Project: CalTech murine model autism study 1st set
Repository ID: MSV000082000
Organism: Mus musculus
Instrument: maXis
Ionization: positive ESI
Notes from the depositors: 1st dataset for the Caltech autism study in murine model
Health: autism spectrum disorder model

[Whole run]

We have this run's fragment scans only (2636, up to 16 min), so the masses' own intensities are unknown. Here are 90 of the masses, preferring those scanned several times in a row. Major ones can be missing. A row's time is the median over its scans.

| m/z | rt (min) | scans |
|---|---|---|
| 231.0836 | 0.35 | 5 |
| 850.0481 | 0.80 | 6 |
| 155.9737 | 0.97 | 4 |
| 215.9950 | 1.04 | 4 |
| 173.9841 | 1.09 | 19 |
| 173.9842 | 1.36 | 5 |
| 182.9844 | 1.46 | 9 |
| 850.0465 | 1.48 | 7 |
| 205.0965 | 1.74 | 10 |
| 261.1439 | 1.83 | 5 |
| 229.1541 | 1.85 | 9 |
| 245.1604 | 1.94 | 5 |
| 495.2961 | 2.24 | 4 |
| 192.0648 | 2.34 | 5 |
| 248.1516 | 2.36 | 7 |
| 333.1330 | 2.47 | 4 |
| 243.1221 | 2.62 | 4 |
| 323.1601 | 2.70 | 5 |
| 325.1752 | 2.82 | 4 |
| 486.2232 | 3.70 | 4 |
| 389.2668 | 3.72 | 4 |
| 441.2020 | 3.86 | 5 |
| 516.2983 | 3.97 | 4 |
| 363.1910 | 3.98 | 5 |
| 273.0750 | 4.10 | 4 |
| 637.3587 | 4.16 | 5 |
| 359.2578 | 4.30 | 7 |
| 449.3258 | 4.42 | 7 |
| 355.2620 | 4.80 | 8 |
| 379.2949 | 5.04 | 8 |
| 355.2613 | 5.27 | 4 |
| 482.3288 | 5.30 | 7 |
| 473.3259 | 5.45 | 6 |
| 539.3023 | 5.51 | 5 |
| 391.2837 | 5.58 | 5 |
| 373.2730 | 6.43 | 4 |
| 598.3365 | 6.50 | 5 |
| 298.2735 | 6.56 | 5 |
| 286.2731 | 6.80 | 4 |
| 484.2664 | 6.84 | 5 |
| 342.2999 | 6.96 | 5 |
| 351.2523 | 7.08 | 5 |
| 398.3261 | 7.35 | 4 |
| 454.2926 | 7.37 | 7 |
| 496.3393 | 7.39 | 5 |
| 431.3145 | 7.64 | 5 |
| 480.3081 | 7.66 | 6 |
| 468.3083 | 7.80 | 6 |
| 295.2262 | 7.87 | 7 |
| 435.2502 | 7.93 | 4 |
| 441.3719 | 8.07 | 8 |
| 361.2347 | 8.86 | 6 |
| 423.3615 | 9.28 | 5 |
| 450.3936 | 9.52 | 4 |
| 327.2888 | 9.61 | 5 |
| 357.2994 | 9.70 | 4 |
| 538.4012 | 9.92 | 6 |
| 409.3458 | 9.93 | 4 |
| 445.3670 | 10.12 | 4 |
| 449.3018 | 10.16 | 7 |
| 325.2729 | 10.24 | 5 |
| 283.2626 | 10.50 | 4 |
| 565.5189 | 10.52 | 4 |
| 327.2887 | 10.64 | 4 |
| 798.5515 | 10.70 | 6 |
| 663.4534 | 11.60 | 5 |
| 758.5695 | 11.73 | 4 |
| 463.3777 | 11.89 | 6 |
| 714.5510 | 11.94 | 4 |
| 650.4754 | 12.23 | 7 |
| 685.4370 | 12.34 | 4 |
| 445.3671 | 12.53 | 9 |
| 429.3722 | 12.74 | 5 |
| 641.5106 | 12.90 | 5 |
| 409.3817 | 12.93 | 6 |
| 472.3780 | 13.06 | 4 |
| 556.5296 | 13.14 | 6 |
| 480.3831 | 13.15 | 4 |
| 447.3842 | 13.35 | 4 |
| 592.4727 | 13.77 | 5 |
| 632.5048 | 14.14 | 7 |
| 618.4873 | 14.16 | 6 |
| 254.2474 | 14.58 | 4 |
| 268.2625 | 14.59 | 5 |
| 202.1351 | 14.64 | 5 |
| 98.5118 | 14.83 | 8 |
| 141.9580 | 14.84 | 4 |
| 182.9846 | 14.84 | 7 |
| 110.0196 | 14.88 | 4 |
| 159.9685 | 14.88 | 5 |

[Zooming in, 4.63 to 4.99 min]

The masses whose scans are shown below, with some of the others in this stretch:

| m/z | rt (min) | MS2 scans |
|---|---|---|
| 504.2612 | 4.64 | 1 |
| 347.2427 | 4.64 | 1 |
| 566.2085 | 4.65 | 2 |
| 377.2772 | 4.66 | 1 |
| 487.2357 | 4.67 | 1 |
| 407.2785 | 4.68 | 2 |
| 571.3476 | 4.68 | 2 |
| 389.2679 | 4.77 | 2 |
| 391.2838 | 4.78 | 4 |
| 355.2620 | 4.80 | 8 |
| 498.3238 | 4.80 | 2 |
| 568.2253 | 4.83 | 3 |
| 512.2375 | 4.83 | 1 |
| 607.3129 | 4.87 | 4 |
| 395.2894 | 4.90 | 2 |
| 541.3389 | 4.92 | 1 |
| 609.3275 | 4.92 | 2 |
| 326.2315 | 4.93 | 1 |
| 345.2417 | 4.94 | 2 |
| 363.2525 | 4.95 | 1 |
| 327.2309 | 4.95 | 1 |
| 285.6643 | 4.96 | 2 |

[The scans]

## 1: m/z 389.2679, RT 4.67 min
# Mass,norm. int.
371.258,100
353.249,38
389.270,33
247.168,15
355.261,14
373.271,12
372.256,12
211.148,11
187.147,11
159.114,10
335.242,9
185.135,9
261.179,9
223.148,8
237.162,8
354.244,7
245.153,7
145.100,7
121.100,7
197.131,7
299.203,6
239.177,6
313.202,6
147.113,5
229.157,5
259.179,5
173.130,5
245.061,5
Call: Composition C24H37O4+; not identified further. (p = 1.00). Likely class: Steroids and steroid derivatives.
Assigned peaks:
  121.100 C9H13+
  145.100 C11H13+
  187.147 C14H19+
  197.131 C15H17+
  211.148 C16H19+
  229.157 C16H21O+
  245.153 C16H21O2+
  247.168 C16H23O2+
  371.258 C24H35O3+
  389.270 C24H37O4+ precursor
Ranked candidates for C24H36O4 [M+H]+:
  0.25 3,12-Diketocholanic acid, CC(CCC(=O)O)C1CCC2C3CCC4CC(=O)CCC4(C)C3CC(=O)C12C
  0.09 3beta-Hydroxy-11-oxo-5beta-chol-8-en-24-oic Acid, CC(CCC(=O)O)C1CCC2C3=C(C(=O)CC21C)C1(C)CCC(O)CC1CC3
  0.07 3alpha-Hydroxy-15-oxo-5beta-chol-8-en-24-oic Acid, CC(CCC(=O)O)C1CC(=O)C2C3=C(CCC21C)C1(C)CCC(O)CC1CC3
  0.59 not listed

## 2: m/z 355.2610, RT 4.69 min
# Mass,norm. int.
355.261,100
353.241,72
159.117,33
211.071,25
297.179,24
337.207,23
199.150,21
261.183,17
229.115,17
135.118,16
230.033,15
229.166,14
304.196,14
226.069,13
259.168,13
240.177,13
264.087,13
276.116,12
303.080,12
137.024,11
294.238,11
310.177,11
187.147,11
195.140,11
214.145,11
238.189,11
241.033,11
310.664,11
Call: Ion formula probably C24H35O2+. This scan alone may not settle the call.

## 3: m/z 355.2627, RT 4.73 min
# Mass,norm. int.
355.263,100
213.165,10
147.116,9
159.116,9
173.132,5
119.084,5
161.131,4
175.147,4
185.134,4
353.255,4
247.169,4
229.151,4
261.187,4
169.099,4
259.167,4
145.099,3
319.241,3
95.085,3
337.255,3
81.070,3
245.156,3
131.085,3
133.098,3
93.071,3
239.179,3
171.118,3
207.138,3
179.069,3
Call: Composition C24H35O2+; not identified further. May be an in-source fragment.

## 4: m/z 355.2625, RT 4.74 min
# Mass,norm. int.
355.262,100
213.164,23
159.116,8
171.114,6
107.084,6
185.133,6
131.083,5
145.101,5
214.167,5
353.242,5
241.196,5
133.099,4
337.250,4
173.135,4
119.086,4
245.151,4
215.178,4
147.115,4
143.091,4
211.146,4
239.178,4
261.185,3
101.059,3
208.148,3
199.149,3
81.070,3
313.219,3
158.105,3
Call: Composition C24H35O2+; not identified further. This scan alone may not settle the call.

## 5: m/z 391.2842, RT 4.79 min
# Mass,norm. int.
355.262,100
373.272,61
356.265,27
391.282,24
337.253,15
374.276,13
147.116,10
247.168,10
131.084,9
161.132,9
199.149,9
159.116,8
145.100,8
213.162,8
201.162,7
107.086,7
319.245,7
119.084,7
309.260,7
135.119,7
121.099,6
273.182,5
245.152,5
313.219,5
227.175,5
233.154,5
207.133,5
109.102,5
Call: [M+H]+ of C24H38O4; probably 12-Ketolithocholic acid, CC(CCC(=O)O)C1CCC2C3CCC4CC(O)CCC4(C)C3CC(=O)C12C or a near isomer. (p = 0.82). Likely class: Steroids and steroid derivatives.
Assigned peaks:
  107.086 C8H11+
  145.100 C11H13+
  147.116 C11H15+
  159.116 C12H15+
  161.132 C12H17+
  245.152 C16H21O2+
  247.168 C16H23O2+
  337.253 C24H33O+
  355.262 C24H35O2+
  373.272 C24H37O3+
  391.282 C24H39O4+ precursor
Ranked candidates for C24H38O4 [M+H]+:
  0.29 12-Ketolithocholic acid, CC(CCC(=O)O)C1CCC2C3CCC4CC(O)CCC4(C)C3CC(=O)C12C
  0.07 CC(CCC(=O)O)C1CCC2C3CCC4CCCCC4(C)C3C(=O)C(O)C12C
  0.04 3beta-Hydroxy-11-oxo-5beta-cholan-24-oic Acid, CC(CCC(=O)O)C1CCC2C3CCC4CC(O)CCC4(C)C3C(=O)CC12C
  0.04 3a,7k-chenodeoxy-cholic-acid, CC(CCC(=O)O)C1CCC2C3C(=O)CC4CC(O)CCC4(C)C3CCC12C
  0.04 7beta-Hydroxy-12-oxo-5beta-cholan-24-oic Acid, CC(CCC(=O)O)C1CCC2C3C(O)CC4CCCCC4(C)C3CC(=O)C12C
  0.52 not listed

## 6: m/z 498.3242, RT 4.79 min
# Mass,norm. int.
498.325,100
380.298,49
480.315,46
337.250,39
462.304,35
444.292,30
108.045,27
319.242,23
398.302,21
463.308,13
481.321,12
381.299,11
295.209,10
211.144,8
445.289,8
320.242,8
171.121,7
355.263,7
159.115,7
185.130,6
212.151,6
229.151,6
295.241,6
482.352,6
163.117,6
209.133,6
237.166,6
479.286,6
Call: Ion C27H48NO5S+, likely [M+H]+ of C27H47NO5S; structure open. (p = 0.84). Likely class: Steroids and steroid derivatives.
Assigned peaks:
  237.166 C15H25S+
  295.209 C18H31OS+
  319.242 C24H31+
  320.242 C16H34NO5+
  337.250 C24H33O+
  355.263 C24H35O2+
  380.298 C23H42NOS+
  444.292 C27H42NO2S+
  462.304 C27H44NO3S+
  480.315 C27H46NO4S+
  498.325 C27H48NO5S+ precursor
Ranked candidates for C27H47NO5S [M+H]+:
  0.48 CC(CCC(=O)NCCS(C)=O)C1CCC2C3C(O)CC4CC(O)CCC4(C)C3CC(O)C12C
  0.52 not listed

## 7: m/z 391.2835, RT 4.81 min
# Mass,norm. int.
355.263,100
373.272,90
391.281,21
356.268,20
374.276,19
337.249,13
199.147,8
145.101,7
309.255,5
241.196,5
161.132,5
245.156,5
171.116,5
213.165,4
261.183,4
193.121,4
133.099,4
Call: Composition C24H39O4+; not identified further. (p = 1.00). Likely class: Steroids and steroid derivatives.
Assigned peaks:
  145.101 C11H13+
  161.132 C12H17+
  171.116 C13H15+
  193.121 C12H17O2+
  199.147 C15H19+
  309.255 C23H33+
  355.263 C24H35O2+
  373.272 C24H37O3+
  391.281 C24H39O4+ precursor

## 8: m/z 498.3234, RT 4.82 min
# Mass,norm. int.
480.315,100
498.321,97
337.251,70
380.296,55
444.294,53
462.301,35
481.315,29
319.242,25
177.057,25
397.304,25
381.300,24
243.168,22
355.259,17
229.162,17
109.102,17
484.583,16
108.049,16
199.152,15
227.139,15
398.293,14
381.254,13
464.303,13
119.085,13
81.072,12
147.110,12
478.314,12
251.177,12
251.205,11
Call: Composition C27H48NO5S+; not identified further. (p = 0.97). Likely class: Steroids and steroid derivatives.
Assigned peaks:
  109.102 C8H13+
  119.085 C9H11+
  199.152 C12H23S+
  229.162 C13H25OS+
  319.242 C24H31+
  337.251 C24H33O+
  380.296 C23H42NOS+
  444.294 C27H42NO2S+
  462.301 C27H44NO3S+
  498.321 C27H48NO5S+ precursor
Ranked candidates for C27H47NO5S [M+H]+:
  0.15 CC(CCC(=O)NCCS(C)(=O)=O)C1CCC2C3C(O)CC4CC(O)CCC4(C)C3CCC12C
  0.12 CC(CCC(=O)NCCS(C)=O)C1CCC2C3C(O)CC4CC(O)CCC4(C)C3CC(O)C12C
  0.07 CC(CCC(=O)NCCS(C)(=O)=O)C1CCC2C3CCC4CC(O)CCC4(C)C3CC(O)C12C
  0.03 CC(CC(C)C1CCC2C3CCC4CC(O)CCC4(C)C3CCC12C)C(=O)NCCS(=O)(=O)O
  0.63 not listed

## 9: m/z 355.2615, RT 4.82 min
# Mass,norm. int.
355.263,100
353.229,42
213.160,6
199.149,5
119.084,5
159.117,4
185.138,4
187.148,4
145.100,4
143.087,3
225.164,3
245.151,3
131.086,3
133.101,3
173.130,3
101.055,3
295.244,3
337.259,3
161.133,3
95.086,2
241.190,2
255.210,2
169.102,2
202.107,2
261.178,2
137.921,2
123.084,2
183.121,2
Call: Comes out with scan 5, and the two masses fit one molecule, C24H38O4, as [M+H]+ there and [M+H-2H2O]+ here. The ion is then C24H35O2+.

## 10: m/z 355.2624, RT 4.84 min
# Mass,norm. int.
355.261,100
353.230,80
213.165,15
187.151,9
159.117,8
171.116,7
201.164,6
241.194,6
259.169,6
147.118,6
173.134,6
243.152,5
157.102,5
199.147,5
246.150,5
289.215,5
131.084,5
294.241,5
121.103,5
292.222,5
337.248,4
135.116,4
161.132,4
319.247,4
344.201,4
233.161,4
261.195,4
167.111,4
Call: Comes out with scan 5, and the two masses fit one molecule, C24H38O4, as [M+H]+ there and [M+H-2H2O]+ here. So this ion is probably C24H35O2+.

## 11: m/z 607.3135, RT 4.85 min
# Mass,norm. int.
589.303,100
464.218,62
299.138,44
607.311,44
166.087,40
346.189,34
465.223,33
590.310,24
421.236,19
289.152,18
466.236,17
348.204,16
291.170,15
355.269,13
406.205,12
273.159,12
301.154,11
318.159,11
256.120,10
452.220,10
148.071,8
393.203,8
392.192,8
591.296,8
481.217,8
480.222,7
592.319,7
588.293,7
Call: Ion formula probably C33H43N4O7+. (p = 0.74).
Assigned peaks:
  148.071 C4H10N3O3+
  256.120 C15H16N2O2+•
  273.159 C16H21N2O2+
  291.170 C16H23N2O3+
  299.138 C17H19N2O3+
  301.154 C17H21N2O3+
  318.159 C20H20N3O+
  346.189 C22H24N3O+
  348.204 C19H28N2O4+•
  355.269 C18H35N4O3+
  421.236 C27H33O4+
  452.220 C30H30NO3+
  465.223 C26H31N3O5+•
  466.236 C31H32NO3+
  607.311 C33H43N4O7+ precursor

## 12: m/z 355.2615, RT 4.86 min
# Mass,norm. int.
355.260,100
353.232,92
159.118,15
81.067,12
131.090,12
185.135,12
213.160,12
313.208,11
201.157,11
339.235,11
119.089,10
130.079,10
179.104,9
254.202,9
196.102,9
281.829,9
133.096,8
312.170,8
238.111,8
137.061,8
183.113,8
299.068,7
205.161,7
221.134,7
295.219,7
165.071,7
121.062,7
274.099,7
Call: Comes out with scan 5, and together they fit one molecule, C24H38O4, as [M+H]+ there and [M+H-2H2O]+ here. So this ion is probably C24H35O2+.

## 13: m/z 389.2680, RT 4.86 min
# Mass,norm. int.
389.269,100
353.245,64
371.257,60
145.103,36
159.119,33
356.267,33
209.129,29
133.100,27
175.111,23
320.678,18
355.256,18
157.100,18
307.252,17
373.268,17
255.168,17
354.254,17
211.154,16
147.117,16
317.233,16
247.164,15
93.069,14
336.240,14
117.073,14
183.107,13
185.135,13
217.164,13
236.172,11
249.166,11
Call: Composition C24H37O4+; not identified further.

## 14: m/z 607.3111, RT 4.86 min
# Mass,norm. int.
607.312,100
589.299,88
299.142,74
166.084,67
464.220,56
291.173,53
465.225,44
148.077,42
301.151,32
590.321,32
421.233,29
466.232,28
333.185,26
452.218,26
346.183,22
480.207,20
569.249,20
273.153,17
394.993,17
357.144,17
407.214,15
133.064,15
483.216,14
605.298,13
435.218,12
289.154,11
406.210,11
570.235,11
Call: Ion formula probably C33H43N4O7+. This scan alone may not settle the call. (p = 0.72).
Assigned peaks:
  133.064 C9H9O+
  166.084 C7H10N4O+•
  289.154 C16H21N2O3+
  291.173 C21H23O+
  299.142 C22H19O+
  333.185 C23H25O2+
  346.183 C14H26N4O6+•
  357.144 C19H21N2O5+
  406.210 C24H28N3O3+
  421.233 C22H33N2O6+
  435.218 C30H29NO2+•
  464.220 C31H30NO3+
  465.225 C28H33O6+
  466.232 C26H32N3O5+
  483.216 C31H31O5+
  589.299 C33H41N4O6+
  607.312 C33H43N4O7+ precursor

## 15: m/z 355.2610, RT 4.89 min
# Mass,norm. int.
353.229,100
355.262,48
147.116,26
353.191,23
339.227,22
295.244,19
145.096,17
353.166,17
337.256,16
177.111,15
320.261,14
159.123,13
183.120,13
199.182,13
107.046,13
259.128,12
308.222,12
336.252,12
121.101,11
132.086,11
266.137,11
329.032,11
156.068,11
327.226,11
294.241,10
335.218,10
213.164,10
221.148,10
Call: Elutes with scan 5, and together they fit one molecule, C24H38O4, as [M+H]+ there and [M+H-2H2O]+ here. The ion is then C24H35O2+.

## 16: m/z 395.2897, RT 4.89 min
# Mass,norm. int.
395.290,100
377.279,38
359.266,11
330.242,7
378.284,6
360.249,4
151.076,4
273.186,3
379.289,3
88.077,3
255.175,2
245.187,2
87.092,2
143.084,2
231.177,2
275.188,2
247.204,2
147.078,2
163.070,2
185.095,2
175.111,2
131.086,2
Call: Ion formula probably C22H39N2O4+. This scan alone may not settle the call. (p = 0.79).
Assigned peaks:
  87.092 C4H11N2+
  163.070 C5H11N2O4+
  175.111 C12H15O+
  185.095 C13H13O+
  247.204 C17H27O+
  330.242 C21H32NO2+
  377.279 C22H37N2O3+
  395.290 C22H39N2O4+ precursor

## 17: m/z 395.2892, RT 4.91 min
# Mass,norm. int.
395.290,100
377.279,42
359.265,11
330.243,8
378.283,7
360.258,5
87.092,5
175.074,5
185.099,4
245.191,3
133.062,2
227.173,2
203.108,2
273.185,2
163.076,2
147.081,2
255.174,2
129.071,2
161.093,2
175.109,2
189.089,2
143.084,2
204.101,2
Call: Ion formula probably C22H39N2O4+. This scan alone may not settle the call. (p = 0.79).
Assigned peaks:
  87.092 C4H11N2+
  143.084 C11H11+
  147.081 C10H11O+
  163.076 C10H11O2+
  175.074 C11H11O2+
  204.101 C12H14NO2+
  330.243 C21H32NO2+
  377.279 C22H37N2O3+
  395.290 C22H39N2O4+ precursor

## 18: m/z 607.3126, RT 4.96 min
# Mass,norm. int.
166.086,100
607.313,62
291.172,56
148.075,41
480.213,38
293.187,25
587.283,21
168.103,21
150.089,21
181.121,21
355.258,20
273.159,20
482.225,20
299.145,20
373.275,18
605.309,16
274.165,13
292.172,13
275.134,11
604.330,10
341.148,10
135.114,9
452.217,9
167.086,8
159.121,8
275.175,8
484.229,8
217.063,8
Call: Ion C33H43N4O7+, likely [M+H]+ of C33H42N4O7; structure open. This scan alone may not settle the call. (p = 0.71).
Assigned peaks:
  148.075 C9H10NO+
  150.089 C7H10N4+•
  166.086 C9H12NO2+
  181.121 C11H17O2+
  273.159 C16H21N2O2+
  274.165 C13H24NO5+
  275.134 C10H19N4O5+
  275.175 C16H23N2O2+
  291.172 C19H21N3+•
  293.187 C19H23N3+•
  299.145 C13H21N3O5+•
  341.148 C19H21N2O4+
  355.258 C19H35N2O4+
  373.275 C27H35N+•
  452.217 C25H30N3O5+
  482.225 C26H32N3O6+

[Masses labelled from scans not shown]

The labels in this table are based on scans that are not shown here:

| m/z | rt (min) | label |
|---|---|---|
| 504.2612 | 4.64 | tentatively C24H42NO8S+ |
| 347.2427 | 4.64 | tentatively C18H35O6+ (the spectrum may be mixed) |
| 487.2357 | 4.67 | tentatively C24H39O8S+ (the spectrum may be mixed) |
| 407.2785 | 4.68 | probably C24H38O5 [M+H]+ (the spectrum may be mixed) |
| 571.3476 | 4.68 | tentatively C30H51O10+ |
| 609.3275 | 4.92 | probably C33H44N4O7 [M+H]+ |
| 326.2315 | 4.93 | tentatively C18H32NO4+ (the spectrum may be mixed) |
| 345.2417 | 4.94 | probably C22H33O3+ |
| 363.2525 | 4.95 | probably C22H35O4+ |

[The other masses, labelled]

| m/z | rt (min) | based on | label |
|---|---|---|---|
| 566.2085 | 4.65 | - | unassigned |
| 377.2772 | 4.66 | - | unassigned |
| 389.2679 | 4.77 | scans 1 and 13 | C24H37O4+ |
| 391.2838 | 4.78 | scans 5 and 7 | likely 12-Ketolithocholic acid or an isomer, C24H38O4 [M+H]+ |
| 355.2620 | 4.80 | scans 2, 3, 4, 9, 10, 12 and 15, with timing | probably [M+H-2H2O]+ of the molecule that gives 391.2838 (likely 12-Ketolithocholic acid or an isomer) |
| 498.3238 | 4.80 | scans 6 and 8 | probably C27H47NO5S [M+H]+ |
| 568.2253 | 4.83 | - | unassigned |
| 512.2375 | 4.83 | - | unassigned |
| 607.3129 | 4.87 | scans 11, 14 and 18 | probably C33H42N4O7 [M+H]+ |
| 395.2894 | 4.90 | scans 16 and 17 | tentatively C22H39N2O4+ |
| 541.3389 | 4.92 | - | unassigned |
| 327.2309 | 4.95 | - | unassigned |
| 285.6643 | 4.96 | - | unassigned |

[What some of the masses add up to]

- At 4.78 min, 2 masses probably come from one molecule, likely 12-Ketolithocholic acid or an isomer (C24H38O4): 391.2838 [M+H]+ and 355.2620 [M+H-2H2O]+.